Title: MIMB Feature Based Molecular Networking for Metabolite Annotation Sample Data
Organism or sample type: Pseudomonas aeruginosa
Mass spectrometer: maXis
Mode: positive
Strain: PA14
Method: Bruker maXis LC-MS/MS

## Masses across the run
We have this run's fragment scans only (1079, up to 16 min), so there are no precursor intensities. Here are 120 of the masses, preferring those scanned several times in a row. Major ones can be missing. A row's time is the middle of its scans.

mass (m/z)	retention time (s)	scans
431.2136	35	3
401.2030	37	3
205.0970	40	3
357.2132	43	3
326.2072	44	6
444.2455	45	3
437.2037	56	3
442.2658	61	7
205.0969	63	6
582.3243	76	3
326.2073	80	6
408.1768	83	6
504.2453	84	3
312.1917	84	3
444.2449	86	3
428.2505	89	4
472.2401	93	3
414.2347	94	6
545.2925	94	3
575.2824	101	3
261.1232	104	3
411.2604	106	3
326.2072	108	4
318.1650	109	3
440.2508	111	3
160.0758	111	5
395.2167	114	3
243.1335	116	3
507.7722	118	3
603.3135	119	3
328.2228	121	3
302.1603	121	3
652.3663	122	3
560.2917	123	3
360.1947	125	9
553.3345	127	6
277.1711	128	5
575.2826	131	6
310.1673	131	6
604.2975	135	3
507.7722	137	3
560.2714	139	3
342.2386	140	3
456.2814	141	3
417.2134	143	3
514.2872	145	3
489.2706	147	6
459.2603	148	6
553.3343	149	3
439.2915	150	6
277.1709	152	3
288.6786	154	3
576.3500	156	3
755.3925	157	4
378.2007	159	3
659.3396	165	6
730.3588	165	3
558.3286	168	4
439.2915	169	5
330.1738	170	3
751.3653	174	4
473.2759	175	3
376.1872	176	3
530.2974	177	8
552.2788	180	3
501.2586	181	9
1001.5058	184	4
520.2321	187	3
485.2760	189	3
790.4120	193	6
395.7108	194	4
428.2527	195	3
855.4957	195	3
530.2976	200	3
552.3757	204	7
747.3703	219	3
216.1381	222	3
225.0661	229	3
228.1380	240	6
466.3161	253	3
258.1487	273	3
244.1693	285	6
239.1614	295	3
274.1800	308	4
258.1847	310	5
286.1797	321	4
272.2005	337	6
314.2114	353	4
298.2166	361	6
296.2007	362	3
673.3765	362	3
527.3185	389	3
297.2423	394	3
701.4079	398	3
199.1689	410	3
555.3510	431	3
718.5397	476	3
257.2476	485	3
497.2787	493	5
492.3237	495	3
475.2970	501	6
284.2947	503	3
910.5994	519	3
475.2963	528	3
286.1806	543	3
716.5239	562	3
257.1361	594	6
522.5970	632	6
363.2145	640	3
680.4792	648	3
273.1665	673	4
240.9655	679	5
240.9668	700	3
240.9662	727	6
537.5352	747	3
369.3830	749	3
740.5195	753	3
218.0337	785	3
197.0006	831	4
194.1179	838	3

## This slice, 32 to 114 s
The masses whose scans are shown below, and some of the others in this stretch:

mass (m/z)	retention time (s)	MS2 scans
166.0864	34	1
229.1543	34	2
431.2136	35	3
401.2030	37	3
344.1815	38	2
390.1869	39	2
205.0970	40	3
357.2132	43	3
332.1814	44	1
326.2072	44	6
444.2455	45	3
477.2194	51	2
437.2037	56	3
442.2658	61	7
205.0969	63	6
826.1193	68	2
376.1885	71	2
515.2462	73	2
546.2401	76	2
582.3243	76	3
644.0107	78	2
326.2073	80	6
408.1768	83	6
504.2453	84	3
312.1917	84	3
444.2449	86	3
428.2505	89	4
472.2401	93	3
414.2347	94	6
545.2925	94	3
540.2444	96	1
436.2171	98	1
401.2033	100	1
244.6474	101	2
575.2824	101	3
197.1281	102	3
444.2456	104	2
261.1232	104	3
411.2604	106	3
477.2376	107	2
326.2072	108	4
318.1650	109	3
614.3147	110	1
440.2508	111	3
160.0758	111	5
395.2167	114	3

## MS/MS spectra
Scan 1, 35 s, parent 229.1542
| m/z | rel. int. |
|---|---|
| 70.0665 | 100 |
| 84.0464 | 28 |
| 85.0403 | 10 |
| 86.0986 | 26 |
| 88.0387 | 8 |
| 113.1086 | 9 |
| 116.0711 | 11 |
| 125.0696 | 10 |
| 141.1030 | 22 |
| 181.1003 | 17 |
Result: C11H21N2O3+; most likely C11H20N2O3 as [M+H]+. No structure assigned.

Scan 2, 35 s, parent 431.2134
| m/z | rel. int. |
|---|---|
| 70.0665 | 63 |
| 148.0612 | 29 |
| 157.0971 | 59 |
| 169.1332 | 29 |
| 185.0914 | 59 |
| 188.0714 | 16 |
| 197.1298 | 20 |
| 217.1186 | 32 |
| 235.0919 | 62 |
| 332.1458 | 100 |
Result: C18H31N4O8+; most likely C18H30N4O8 as [M+H]+. No structure assigned. Likely class: Polypeptides. This scan alone may not settle the call.
Peak assignments:
  332.1458 C13H22N3O7+
  235.0919 C8H15N2O6+
  217.1186 C9H17N2O4+
  197.1298 C10H17N2O2+
  188.0714 C11H10NO2+
  185.0914 C8H13N2O3+
  169.1332 C9H17N2O+
  157.0971 C7H13N2O2+
  148.0612 C5H10NO4+
Structure candidates for C18H30N4O8 [M+H]+, most likely first:
  0.17 CC(C)C(N)C(=O)N1CCCC1C(=O)NC(CO)C(=O)NC(CCC(=O)O)C(=O)O (in silico)
  0.83 other

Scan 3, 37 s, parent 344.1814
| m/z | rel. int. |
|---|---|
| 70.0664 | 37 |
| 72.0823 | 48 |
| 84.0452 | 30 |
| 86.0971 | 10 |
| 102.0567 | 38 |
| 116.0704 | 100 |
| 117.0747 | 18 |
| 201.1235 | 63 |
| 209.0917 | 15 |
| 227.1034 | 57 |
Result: [M+H]+ of C15H25N3O6; a weak lead is Glu-Val-Pro, CC(C)C(NC(=O)C(N)CCC(=O)O)C(=O)N1CCCC1C(=O)O or something close to it. Likely class: Carboxylic acids and derivatives.
Peak assignments:
  227.1034 C10H15N2O4+
  209.0917 C10H13N2O3+
  201.1235 C9H17N2O3+
  116.0704 C5H10NO2+
  86.0971 C5H12N+
  84.0452 C4H6NO+
  70.0664 C4H8N+

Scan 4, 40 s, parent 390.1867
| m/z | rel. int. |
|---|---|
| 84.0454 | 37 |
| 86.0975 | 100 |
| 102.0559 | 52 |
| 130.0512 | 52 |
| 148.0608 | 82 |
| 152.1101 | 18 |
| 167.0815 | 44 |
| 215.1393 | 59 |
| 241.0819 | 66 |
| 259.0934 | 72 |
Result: [M+H]+ of C16H27N3O8; a weak lead is Glu-Leu-Glu, CC(C)CC(NC(=O)C(N)CCC(=O)O)C(=O)NC(CCC(=O)O)C(=O)O or something close to it. Likely class: Polypeptides.
Peak assignments:
  259.0934 C10H15N2O6+
  241.0819 C10H13N2O5+
  215.1393 C10H19N2O3+
  167.0815 C8H11N2O2+
  148.0608 C5H10NO4+
  130.0512 C5H8NO3+
  102.0559 C4H8NO2+
  86.0975 C5H12N+
  84.0454 C4H6NO+

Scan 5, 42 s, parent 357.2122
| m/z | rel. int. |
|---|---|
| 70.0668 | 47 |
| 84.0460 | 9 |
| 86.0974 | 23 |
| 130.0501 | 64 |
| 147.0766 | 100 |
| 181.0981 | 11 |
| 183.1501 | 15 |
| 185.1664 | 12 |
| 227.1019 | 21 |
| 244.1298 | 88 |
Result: [M+H]+ of C16H28N4O5; a weak lead is Ile-Pro-Gln, CCC(C)C(N)C(=O)N1CCCC1C(=O)NC(CCC(N)=O)C(=O)O or something close to it.
Peak assignments:
  244.1298 C10H18N3O4+
  227.1019 C10H15N2O4+
  185.1664 C10H21N2O+
  183.1501 C10H19N2O+
  181.0981 C9H13N2O2+
  147.0766 C5H11N2O3+
  130.0501 C5H8NO3+
  86.0974 C5H12N+
Structure candidates for C16H28N4O5 [M+H]+, most likely first:
  0.38 Ile-Pro-Gln, CCC(C)C(N)C(=O)N1CCCC1C(=O)NC(CCC(N)=O)C(=O)O
  0.20 Leu-Pro-Gln, CC(C)CC(N)C(=O)N1CCCC1C(=O)NC(CCC(N)=O)C(=O)O
  0.42 other

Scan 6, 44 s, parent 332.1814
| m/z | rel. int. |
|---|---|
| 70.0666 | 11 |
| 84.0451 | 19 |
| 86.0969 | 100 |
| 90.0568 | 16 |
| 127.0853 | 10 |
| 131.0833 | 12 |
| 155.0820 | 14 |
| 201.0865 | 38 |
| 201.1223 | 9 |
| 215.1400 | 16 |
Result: C14H26N3O6+; most likely C14H25N3O6 as [M+H]+. No structure assigned.
Peak assignments:
  215.1400 C10H19N2O3+
  201.0865 C8H13N2O4+
  155.0820 C7H11N2O2+
  86.0969 C5H12N+
  84.0451 C4H6NO+
Structure candidates for C14H25N3O6 [M+H]+, most likely first:
  0.20 Ile-Glu-Ala, CCC(C)C(N)C(=O)NC(CCC(=O)O)C(=O)NC(C)C(=O)O
  0.10 Ile-Ala-Glu, CCC(C)C(N)C(=O)NC(C)C(=O)NC(CCC(=O)O)C(=O)O
  0.70 other

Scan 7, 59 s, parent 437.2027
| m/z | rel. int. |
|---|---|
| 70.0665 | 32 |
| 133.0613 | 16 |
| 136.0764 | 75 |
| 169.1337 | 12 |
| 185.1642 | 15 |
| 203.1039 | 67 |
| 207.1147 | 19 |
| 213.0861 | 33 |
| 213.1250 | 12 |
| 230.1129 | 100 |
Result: C20H29N4O7+; most likely C20H28N4O7 as [M+H]+. No structure assigned. Likely class: Polypeptides. This scan alone may not settle the call.
Peak assignments:
  230.1129 C9H16N3O4+
  213.1250 C10H17N2O3+
  213.0861 C9H13N2O4+
  207.1147 C11H15N2O2+
  203.1039 C8H15N2O4+
  185.1642 C10H21N2O+
  169.1337 C9H17N2O+
  136.0764 C8H10NO+
  133.0613 C4H9N2O3+

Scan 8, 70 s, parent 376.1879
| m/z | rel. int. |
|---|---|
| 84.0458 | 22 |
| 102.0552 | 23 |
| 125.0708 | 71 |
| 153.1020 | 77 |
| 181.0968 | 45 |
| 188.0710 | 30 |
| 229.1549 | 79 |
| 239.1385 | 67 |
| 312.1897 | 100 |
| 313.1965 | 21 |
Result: Tentative composition C16H30N3O5S+.
Peak assignments:
  239.1385 C12H19N2O3+
  229.1549 C11H21N2O3+
  188.0710 C11H10NO2+
  181.0968 C9H13N2O2+
  153.1020 C8H13N2O+
  125.0708 C6H9N2O+
  102.0552 C4H8NO2+

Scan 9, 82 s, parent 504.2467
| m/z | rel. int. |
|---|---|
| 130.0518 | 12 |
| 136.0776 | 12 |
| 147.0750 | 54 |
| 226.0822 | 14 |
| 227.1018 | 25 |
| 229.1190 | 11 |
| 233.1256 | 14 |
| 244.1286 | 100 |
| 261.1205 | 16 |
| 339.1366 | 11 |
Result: Tentative composition C24H34N5O7+. This scan alone may not settle the call.
Peak assignments:
  339.1366 C19H19N2O4+
  261.1205 C9H17N4O5+
  244.1286 C10H18N3O4+
  233.1256 C8H17N4O4+
  229.1190 C10H17N2O4+
  226.0822 C9H12N3O4+
  130.0518 C8H6N2+•

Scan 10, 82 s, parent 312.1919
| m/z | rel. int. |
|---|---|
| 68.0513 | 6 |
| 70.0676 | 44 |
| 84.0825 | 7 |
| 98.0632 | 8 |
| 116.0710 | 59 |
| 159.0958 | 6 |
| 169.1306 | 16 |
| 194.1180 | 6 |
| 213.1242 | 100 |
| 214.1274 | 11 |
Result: Likely Val-pro-pro, CC(C)C(N)C(=O)N1CCCC1C(=O)N1CCCC1C(=O)O or a close isomer (C15H25N3O4, [M+H]+). Likely class: Polypeptides. This scan alone may not settle the call.
Peak assignments:
  213.1242 C10H17N2O3+
  194.1180 C11H16NO2+
  116.0710 C5H10NO2+

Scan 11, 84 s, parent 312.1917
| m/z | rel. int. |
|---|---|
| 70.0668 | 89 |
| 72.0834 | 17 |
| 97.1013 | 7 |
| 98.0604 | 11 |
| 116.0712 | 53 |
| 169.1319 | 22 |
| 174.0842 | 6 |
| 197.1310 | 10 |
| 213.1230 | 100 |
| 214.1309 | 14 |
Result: Likely Val-pro-pro, CC(C)C(N)C(=O)N1CCCC1C(=O)N1CCCC1C(=O)O or a close isomer (C15H25N3O4, [M+H]+). Likely class: Polypeptides. This scan alone may not settle the call.
Peak assignments:
  213.1230 C10H17N2O3+
  116.0712 C5H10NO2+
  98.0604 C5H8NO+
  97.1013 C7H13+

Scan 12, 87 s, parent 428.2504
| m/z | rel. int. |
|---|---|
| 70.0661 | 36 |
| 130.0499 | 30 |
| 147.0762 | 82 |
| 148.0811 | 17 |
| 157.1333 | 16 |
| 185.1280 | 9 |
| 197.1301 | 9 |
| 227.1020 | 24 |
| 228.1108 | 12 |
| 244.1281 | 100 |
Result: Tentative composition C19H34N5O6+.
Peak assignments:
  244.1281 C10H18N3O4+
  197.1301 C10H17N2O2+
  185.1280 C9H17N2O2+
  157.1333 C8H17N2O+
  147.0762 C5H11N2O3+
  130.0499 C5H8NO3+
  70.0661 C4H8N+
Structure candidates for C19H33N5O6 [M+H]+, most likely first:
  0.05 CC(C)CC(NC(=O)C(C)N)C(=O)N1CCCC1C(=O)NC(CCC(N)=O)C(=O)O (in silico)
  0.04 CCC(C)C(NC(=O)C(C)N)C(=O)N1CCCC1C(=O)NC(CCC(N)=O)C(=O)O (in silico)
  0.03 CC(C)CC(N)C(=O)NC(C)C(=O)N1CCCC1C(=O)NC(CCC(N)=O)C(=O)O (in silico)
  0.03 CCC(C)C(N)C(=O)NC(C)C(=O)N1CCCC1C(=O)NC(CCC(N)=O)C(=O)O (in silico)
  0.85 other

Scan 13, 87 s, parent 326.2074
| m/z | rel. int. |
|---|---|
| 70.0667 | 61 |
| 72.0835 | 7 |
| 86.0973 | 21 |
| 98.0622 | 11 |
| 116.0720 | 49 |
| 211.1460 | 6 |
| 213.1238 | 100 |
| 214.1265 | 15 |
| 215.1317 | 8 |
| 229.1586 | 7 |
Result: [M+H]+ of C16H27N3O4; a weak lead is Ile-Pro-Pro, CCC(C)C(N)C(=O)N1CCCC1C(=O)N1CCCC1C(=O)O or something close to it. Likely class: Polypeptides.
Peak assignments:
  213.1238 C10H17N2O3+
  211.1460 C11H19N2O2+
  116.0720 C5H10NO2+
  86.0973 C5H12N+
Structure candidates for C16H27N3O4 [M+H]+, most likely first:
  0.34 Ile-Pro-Pro, CCC(C)C(N)C(=O)N1CCCC1C(=O)N1CCCC1C(=O)O
  0.30 Leu-Pro-Pro, CC(C)CC(N)C(=O)N1CCCC1C(=O)N1CCCC1C(=O)O
  0.36 other

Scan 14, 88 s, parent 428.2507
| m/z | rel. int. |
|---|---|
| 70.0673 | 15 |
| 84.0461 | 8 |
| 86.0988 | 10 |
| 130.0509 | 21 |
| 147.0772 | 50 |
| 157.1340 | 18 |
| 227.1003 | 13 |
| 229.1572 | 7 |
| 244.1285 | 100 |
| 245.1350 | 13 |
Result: Tentative composition C19H34N5O6+.
Peak assignments:
  244.1285 C10H18N3O4+
  227.1003 C5H15N4O6+
  157.1340 C8H17N2O+
  147.0772 C5H11N2O3+
  130.0509 C5H8NO3+
Structure candidates for C19H33N5O6 [M+H]+, most likely first:
  0.05 CCC(C)C(NC(=O)C(C)N)C(=O)N1CCCC1C(=O)NC(CCC(N)=O)C(=O)O (in silico)
  0.04 CC(C)CC(NC(=O)C(C)N)C(=O)N1CCCC1C(=O)NC(CCC(N)=O)C(=O)O (in silico)
  0.03 CCC(C)C(N)C(=O)NC(C)C(=O)N1CCCC1C(=O)NC(CCC(N)=O)C(=O)O (in silico)
  0.88 other

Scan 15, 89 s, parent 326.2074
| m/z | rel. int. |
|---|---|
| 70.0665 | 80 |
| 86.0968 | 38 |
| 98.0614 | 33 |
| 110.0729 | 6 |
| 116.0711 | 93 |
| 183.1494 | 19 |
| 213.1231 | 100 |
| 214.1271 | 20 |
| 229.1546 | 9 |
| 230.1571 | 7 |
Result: [M+H]+ of C16H27N3O4; a weak lead is Ile-Pro-Pro, CCC(C)C(N)C(=O)N1CCCC1C(=O)N1CCCC1C(=O)O or something close to it. Likely class: Polypeptides.
Peak assignments:
  229.1546 C11H21N2O3+
  213.1231 C10H17N2O3+
  183.1494 C10H19N2O+
  116.0711 C5H10NO2+
  98.0614 C5H8NO+
  86.0968 C5H12N+
Structure candidates for C16H27N3O4 [M+H]+, most likely first:
  0.34 Ile-Pro-Pro, CCC(C)C(N)C(=O)N1CCCC1C(=O)N1CCCC1C(=O)O
  0.30 Leu-Pro-Pro, CC(C)CC(N)C(=O)N1CCCC1C(=O)N1CCCC1C(=O)O
  0.36 other

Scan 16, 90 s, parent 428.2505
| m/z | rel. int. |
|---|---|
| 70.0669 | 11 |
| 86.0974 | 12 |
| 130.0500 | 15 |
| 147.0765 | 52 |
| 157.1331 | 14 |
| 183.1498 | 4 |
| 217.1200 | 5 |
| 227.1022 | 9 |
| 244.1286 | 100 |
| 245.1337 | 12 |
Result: Tentative composition C19H34N5O6+.
Peak assignments:
  244.1286 C10H18N3O4+
  227.1022 C10H15N2O4+
  217.1200 C9H17N2O4+
  183.1498 C10H19N2O+
  157.1331 C8H17N2O+
  147.0765 C5H11N2O3+
  130.0500 C5H8NO3+
  86.0974 C5H12N+

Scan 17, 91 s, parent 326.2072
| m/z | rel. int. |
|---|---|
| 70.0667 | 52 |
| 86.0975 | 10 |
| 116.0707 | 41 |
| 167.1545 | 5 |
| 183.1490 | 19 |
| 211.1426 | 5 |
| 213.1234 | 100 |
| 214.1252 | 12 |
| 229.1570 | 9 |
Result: [M+H]+ of C16H27N3O4; a weak lead is Ile-Pro-Pro, CCC(C)C(N)C(=O)N1CCCC1C(=O)N1CCCC1C(=O)O or something close to it. Likely class: Polypeptides.
Peak assignments:
  213.1234 C10H17N2O3+
  183.1490 C10H19N2O+
  167.1545 C10H19N2+
  116.0707 C5H10NO2+
  86.0975 C5H12N+
Structure candidates for C16H27N3O4 [M+H]+, most likely first:
  0.34 Ile-Pro-Pro, CCC(C)C(N)C(=O)N1CCCC1C(=O)N1CCCC1C(=O)O
  0.30 Leu-Pro-Pro, CC(C)CC(N)C(=O)N1CCCC1C(=O)N1CCCC1C(=O)O
  0.36 other

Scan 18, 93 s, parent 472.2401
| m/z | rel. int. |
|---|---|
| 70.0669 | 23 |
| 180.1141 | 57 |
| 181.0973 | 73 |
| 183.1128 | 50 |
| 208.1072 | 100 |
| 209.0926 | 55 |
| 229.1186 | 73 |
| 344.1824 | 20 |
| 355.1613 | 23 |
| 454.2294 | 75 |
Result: Tentative composition C20H34N5O8+.
Peak assignments:
  454.2294 C20H32N5O7+
  355.1613 C15H23N4O6+
  344.1824 C15H26N3O6+
  229.1186 C10H17N2O4+
  209.0926 C10H13N2O3+
  208.1072 C10H14N3O2+
  183.1128 C9H15N2O2+
  181.0973 C9H13N2O2+
  180.1141 C9H14N3O+
Structure candidates for C20H33N5O8 [M+H]+, most likely first:
  0.13 CC(C)C(NC(=O)C(CCC(=O)O)NC(=O)C1CCCN1C(=O)C(N)CCC(N)=O)C(=O)O (in silico)
  0.03 CC(C)C(NC(=O)C(CCC(=O)O)NC(=O)C(CCC(N)=O)NC(=O)C1CCCN1)C(=O)O (in silico)
  0.84 other

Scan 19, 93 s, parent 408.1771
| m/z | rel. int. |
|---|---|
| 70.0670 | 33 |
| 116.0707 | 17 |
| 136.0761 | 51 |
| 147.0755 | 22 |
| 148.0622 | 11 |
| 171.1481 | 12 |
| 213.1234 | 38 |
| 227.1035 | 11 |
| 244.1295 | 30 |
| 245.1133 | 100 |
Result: [M+H]+ of C19H25N3O7; a weak lead is Tyr-Pro-Glu, NC(Cc1ccc(O)cc1)C(=O)N1CCCC1C(=O)NC(CCC(=O)O)C(=O)O or something close to it.
Peak assignments:
  245.1133 C10H17N2O5+
  244.1295 C10H18N3O4+
  227.1035 C10H15N2O4+
  213.1234 C10H17N2O3+
  136.0761 C8H10NO+
  116.0707 C5H10NO2+

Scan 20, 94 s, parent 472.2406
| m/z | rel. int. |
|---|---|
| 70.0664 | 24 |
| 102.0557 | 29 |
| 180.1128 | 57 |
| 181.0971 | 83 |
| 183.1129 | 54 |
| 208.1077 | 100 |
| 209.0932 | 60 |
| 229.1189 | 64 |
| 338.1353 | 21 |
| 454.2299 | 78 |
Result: C20H34N5O8+; most likely C20H33N5O8 as [M+H]+. No structure assigned.
Peak assignments:
  454.2299 C20H32N5O7+
  338.1353 C15H20N3O6+
  229.1189 C10H17N2O4+
  209.0932 C10H13N2O3+
  208.1077 C10H14N3O2+
  183.1129 C9H15N2O2+
  181.0971 C9H13N2O2+
  180.1128 C9H14N3O+
  102.0557 C4H8NO2+
  70.0664 C4H8N+
Structure candidates for C20H33N5O8 [M+H]+, most likely first:
  0.13 CC(C)C(NC(=O)C(CCC(=O)O)NC(=O)C1CCCN1C(=O)C(N)CCC(N)=O)C(=O)O (in silico)
  0.03 CC(C)C(NC(=O)C(CCC(=O)O)NC(=O)C(CCC(N)=O)NC(=O)C1CCCN1)C(=O)O (in silico)
  0.84 other

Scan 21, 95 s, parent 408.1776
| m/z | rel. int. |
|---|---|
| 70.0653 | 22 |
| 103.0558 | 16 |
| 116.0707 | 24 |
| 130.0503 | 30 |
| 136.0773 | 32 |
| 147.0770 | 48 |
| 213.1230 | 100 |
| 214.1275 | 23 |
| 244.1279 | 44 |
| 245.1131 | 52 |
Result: [M+H]+ of C19H25N3O7; a weak lead is Tyr-Pro-Glu, NC(Cc1ccc(O)cc1)C(=O)N1CCCC1C(=O)NC(CCC(=O)O)C(=O)O or something close to it. This scan alone may not settle the call.
Peak assignments:
  245.1131 C10H17N2O5+
  213.1230 C10H17N2O3+
  147.0770 C5H11N2O3+
  130.0503 C5H8NO3+
  116.0707 C5H10NO2+
  70.0653 C4H8N+

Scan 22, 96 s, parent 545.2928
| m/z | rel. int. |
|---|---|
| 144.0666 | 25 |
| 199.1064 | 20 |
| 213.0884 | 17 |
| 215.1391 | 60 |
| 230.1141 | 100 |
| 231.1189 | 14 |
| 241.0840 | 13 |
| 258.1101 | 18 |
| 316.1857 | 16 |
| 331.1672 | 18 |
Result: C23H41N6O9+; most likely C23H40N6O9 as [M+H]+. No structure assigned. Likely class: Carboxylic acids and derivatives. This scan alone may not settle the call.
Peak assignments:
  258.1101 C10H16N3O5+
  230.1141 C9H16N3O4+
  215.1391 C10H19N2O3+
  199.1064 C7H13N5O2+•
  144.0666 C6H10NO3+
Structure candidates for C23H40N6O9 [M+H]+, most likely first:
  0.19 CC(C)C(NC(=O)C1CCCN1C(=O)C(NC(=O)C(CCC(N)=O)NC(=O)C(N)C(C)O)C(C)O)C(=O)O (in silico)
  0.81 other

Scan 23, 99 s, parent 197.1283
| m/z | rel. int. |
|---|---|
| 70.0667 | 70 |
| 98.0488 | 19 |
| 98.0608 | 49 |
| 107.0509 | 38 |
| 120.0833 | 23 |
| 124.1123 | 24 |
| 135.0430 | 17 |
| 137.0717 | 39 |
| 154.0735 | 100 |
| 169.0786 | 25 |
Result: C10H17N2O2+; most likely C10H16N2O2 as [M+H]+. No structure assigned.
Peak assignments:
  154.0735 C7H10N2O2+•
  137.0717 C7H9N2O+
  124.1123 C8H14N+
  98.0608 C5H8NO+

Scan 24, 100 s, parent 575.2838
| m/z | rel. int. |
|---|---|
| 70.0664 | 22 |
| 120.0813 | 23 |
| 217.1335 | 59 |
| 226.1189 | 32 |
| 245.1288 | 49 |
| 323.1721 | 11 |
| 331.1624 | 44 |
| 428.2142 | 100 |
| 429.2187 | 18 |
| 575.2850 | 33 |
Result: Likely NC(=O)CCC(NC(=O)C1CCCN1C(=O)C1CCCN1C(=O)C(N)Cc1ccccc1)C(=O)NC(CO)C(=O)O or a close isomer (C27H38N6O8, [M+H]+). Likely class: Polypeptides.
Peak assignments:
  575.2850 C27H39N6O8+ precursor
  428.2142 C18H30N5O7+
  331.1624 C13H23N4O6+
  245.1288 C14H17N2O2+
  226.1189 C10H16N3O3+
  217.1335 C13H17N2O+
  120.0813 C8H10N+
  70.0664 C4H8N+

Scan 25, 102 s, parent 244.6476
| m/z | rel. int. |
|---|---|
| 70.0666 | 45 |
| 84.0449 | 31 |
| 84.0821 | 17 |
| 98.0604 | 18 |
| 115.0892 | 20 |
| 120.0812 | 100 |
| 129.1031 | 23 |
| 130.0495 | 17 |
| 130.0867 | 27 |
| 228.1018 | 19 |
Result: Not annotated.

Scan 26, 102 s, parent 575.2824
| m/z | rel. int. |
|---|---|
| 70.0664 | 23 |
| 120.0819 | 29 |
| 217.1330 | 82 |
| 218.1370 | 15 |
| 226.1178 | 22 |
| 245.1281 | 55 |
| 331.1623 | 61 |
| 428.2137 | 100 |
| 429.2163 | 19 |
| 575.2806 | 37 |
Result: Likely NC(=O)CCC(NC(=O)C1CCCN1C(=O)C1CCCN1C(=O)C(N)Cc1ccccc1)C(=O)NC(CO)C(=O)O or a close isomer (C27H38N6O8, [M+H]+). Likely class: Polypeptides.
Peak assignments:
  575.2806 C27H39N6O8+ precursor
  428.2137 C18H30N5O7+
  331.1623 C13H23N4O6+
  245.1281 C14H17N2O2+
  217.1330 C13H17N2O+
  120.0819 C8H10N+
  70.0664 C4H8N+

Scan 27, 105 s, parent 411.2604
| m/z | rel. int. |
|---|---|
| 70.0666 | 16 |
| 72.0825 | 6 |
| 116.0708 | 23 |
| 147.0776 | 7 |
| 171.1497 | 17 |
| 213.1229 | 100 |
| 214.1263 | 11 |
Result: Likely CC(C)C(N)C(=O)NC(C(=O)N1CCCC1C(=O)N1CCCC1C(=O)O)C(C)C or a close isomer (C20H34N4O5, [M+H]+). Likely class: Polypeptides.
Peak assignments:
  213.1229 C10H17N2O3+
  171.1497 C9H19N2O+
  147.0776 C5H11N2O3+
  116.0708 C5H10NO2+

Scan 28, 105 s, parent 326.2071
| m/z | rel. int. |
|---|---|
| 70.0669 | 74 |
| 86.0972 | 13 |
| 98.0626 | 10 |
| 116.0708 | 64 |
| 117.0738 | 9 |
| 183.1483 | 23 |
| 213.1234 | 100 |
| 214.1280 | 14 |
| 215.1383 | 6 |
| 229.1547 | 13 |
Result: [M+H]+ of C16H27N3O4; a weak lead is Ile-Pro-Pro, CCC(C)C(N)C(=O)N1CCCC1C(=O)N1CCCC1C(=O)O or something close to it. Likely class: Polypeptides.
Peak assignments:
  229.1547 C11H21N2O3+
  215.1383 C10H19N2O3+
  213.1234 C10H17N2O3+
  183.1483 C10H19N2O+
  116.0708 C5H10NO2+
  86.0972 C5H12N+
Structure candidates for C16H27N3O4 [M+H]+, most likely first:
  0.34 Ile-Pro-Pro, CCC(C)C(N)C(=O)N1CCCC1C(=O)N1CCCC1C(=O)O
  0.30 Leu-Pro-Pro, CC(C)CC(N)C(=O)N1CCCC1C(=O)N1CCCC1C(=O)O
  0.36 other

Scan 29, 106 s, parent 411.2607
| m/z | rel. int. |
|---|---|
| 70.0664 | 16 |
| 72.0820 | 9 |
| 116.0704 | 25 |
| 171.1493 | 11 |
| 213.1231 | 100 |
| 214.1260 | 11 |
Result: Likely CC(C)C(N)C(=O)NC(C(=O)N1CCCC1C(=O)N1CCCC1C(=O)O)C(C)C or a close isomer (C20H34N4O5, [M+H]+). Likely class: Polypeptides.
Peak assignments:
  213.1231 C10H17N2O3+
  171.1493 C9H19N2O+
  116.0704 C5H10NO2+
  72.0820 C4H10N+
  70.0664 C4H8N+

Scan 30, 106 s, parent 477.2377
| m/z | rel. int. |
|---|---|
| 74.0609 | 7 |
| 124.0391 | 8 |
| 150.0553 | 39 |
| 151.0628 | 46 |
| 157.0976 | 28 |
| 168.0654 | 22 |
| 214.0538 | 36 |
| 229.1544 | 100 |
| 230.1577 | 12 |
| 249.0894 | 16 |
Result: C20H37N4O7S+; most likely C20H36N4O7S as [M+H]+. No structure assigned. Likely class: Polypeptides.
Peak assignments:
  249.0894 C9H17N2O4S+
  229.1544 C11H21N2O3+
  214.0538 C9H12NO3S+
  168.0654 C8H10NO3+
  157.0976 C7H13N2O2+
  150.0553 C8H8NO2+
  124.0391 C6H6NO2+
  74.0609 C3H8NO+
Structure candidates for C20H36N4O7S [M+H]+, most likely first:
  0.08 CCC(C)C(NC(=O)C1CCCN1C(=O)C(CCS(C)=O)NC(=O)C(N)C(C)O)C(=O)O (in silico)
  0.03 CC(C)CC(NC(=O)C1CCCN1C(=O)C(CCS(C)=O)NC(=O)C(N)C(C)O)C(=O)O (in silico)
  0.89 other

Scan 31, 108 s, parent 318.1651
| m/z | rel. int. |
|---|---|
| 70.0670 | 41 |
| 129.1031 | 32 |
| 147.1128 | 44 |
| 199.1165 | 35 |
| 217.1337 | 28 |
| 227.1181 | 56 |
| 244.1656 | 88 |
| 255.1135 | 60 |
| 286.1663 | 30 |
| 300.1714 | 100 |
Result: Precursor loses C2H2O3 to 244.1656. Low-mass fragments fit 147.1128 C6H15N2O2+, 129.1031 C6H13N2O+.

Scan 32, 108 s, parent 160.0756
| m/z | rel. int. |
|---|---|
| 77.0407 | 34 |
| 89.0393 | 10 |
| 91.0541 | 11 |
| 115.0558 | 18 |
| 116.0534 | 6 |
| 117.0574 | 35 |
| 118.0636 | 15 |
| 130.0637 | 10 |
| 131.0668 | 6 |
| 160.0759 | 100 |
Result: Composition C10H10NO+; not identified further. This scan alone may not settle the call.

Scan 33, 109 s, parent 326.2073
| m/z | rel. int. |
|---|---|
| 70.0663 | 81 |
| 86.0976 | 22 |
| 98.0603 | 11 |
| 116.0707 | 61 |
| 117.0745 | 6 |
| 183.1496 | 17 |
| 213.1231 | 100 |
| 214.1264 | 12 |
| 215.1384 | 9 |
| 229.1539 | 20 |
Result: [M+H]+ of C16H27N3O4; a weak lead is Ile-Pro-Pro, CCC(C)C(N)C(=O)N1CCCC1C(=O)N1CCCC1C(=O)O or something close to it. Likely class: Polypeptides.
Peak assignments:
  229.1539 C11H21N2O3+
  215.1384 C10H19N2O3+
  213.1231 C10H17N2O3+
  183.1496 C10H19N2O+
  116.0707 C5H10NO2+
  98.0603 C5H8NO+
  86.0976 C5H12N+
  70.0663 C4H8N+
Structure candidates for C16H27N3O4 [M+H]+, most likely first:
  0.34 Ile-Pro-Pro, CCC(C)C(N)C(=O)N1CCCC1C(=O)N1CCCC1C(=O)O
  0.30 Leu-Pro-Pro, CC(C)CC(N)C(=O)N1CCCC1C(=O)N1CCCC1C(=O)O
  0.36 other

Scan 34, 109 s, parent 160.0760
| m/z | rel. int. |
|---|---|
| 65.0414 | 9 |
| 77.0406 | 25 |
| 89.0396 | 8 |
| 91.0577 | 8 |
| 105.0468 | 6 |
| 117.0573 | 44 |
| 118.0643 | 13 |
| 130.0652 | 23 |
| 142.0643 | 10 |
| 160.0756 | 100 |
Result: C10H10NO+; most likely C10H9NO as [M+H]+. No structure assigned. This scan alone may not settle the call.
Peak assignments:
  160.0756 C10H10NO+ precursor
  142.0643 C10H8N+
  130.0652 C9H8N+
  118.0643 C8H8N+
  117.0573 C8H7N+•
  89.0396 C7H5+
Structure candidates for C10H9NO [M+H]+, most likely first:
  0.06 1-methyl-2-quinolinone, Cn1c(=O)ccc2ccccc21
  0.05 Hydroxymethylquinoline, Cc1cc(O)c2ccccc2n1
  0.03 Echinopsine, Cn1ccc(=O)c2ccccc21
  0.86 other

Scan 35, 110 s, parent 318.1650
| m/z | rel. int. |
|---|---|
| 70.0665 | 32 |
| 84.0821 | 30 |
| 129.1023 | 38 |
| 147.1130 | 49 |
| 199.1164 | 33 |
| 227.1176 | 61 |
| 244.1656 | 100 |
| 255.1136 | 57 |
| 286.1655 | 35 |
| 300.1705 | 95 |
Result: Tentative composition C13H24N3O6+. The call may need more than this one scan.

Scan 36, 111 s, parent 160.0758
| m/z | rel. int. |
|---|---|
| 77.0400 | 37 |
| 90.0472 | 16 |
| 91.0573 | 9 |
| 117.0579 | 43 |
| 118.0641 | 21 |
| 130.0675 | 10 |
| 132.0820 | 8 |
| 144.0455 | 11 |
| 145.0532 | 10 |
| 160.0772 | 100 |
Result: C10H10NO+; most likely C10H9NO as [M+H]+. No structure assigned.

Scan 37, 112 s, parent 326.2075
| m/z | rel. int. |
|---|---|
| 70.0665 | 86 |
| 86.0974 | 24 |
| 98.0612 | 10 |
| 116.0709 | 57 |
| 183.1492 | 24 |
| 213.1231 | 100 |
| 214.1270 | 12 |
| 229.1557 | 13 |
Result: [M+H]+ of C16H27N3O4; a weak lead is Ile-Pro-Pro, CCC(C)C(N)C(=O)N1CCCC1C(=O)N1CCCC1C(=O)O or something close to it. Likely class: Polypeptides.
Peak assignments:
  229.1557 C11H21N2O3+
  213.1231 C10H17N2O3+
  183.1492 C10H19N2O+
  116.0709 C5H10NO2+
  98.0612 C5H8NO+
  86.0974 C5H12N+

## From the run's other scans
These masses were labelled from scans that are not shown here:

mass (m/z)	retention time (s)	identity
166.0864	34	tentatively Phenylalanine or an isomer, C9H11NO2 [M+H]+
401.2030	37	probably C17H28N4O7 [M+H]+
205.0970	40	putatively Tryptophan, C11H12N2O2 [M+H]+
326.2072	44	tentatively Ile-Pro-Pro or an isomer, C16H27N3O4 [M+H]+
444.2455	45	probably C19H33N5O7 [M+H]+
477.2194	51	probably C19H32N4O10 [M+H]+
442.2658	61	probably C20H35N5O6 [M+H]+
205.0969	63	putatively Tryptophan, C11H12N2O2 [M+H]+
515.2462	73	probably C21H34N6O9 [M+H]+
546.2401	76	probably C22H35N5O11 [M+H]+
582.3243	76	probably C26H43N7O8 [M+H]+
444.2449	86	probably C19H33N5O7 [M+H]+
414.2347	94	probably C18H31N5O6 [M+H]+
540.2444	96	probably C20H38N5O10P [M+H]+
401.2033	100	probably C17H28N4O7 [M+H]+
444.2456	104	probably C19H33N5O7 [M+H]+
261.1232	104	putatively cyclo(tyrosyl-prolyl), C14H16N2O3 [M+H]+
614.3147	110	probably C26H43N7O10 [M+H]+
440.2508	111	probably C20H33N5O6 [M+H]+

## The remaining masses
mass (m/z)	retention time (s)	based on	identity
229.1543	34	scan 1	probably C11H20N2O3 [M+H]+
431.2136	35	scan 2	probably C18H30N4O8 [M+H]+
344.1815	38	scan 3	tentatively Glu-Val-Pro or an isomer, C15H25N3O6 [M+H]+
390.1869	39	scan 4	tentatively Glu-Leu-Glu or an isomer, C16H27N3O8 [M+H]+
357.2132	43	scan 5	tentatively Ile-Pro-Gln or an isomer, C16H28N4O5 [M+H]+
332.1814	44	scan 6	probably C14H25N3O6 [M+H]+
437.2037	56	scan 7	probably C20H28N4O7 [M+H]+
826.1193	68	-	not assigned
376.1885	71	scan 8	tentatively C16H30N3O5S+
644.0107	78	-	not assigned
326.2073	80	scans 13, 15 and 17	tentatively Ile-Pro-Pro or an isomer, C16H27N3O4 [M+H]+
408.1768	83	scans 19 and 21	tentatively Tyr-Pro-Glu or an isomer, C19H25N3O7 [M+H]+
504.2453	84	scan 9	tentatively C24H34N5O7+
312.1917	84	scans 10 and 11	likely Val-pro-pro or an isomer, C15H25N3O4 [M+H]+
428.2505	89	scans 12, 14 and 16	tentatively C19H34N5O6+
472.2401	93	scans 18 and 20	probably C20H33N5O8 [M+H]+
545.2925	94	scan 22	probably C23H40N6O9 [M+H]+
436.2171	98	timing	probably [M+Na]+ of the molecule that gives 414.2347 (C18H31N5O6)
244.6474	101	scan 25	not assigned
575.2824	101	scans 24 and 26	likely NC(=O)CCC(NC(=O)C1CCCN1C(=O)C1CCCN1C(=O)C(N)Cc1ccccc1)C(=O)NC(CO)C(=O)O or an isomer, C27H38N6O8 [M+H]+
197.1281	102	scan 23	probably C10H16N2O2 [M+H]+
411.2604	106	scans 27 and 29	likely CC(C)C(N)C(=O)NC(C(=O)N1CCCC1C(=O)N1CCCC1C(=O)O)C(C)C or an isomer, C20H34N4O5 [M+H]+
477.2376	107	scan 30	probably C20H36N4O7S [M+H]+
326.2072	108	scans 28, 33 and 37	tentatively Ile-Pro-Pro or an isomer, C16H27N3O4 [M+H]+
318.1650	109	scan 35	tentatively C13H24N3O6+
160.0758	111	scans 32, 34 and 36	probably C10H9NO [M+H]+
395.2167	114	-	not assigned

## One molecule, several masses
- At 94 s, 2 masses probably come from one molecule, C18H31N5O6: 414.2347 [M+H]+ and 436.2171 [M+Na]+.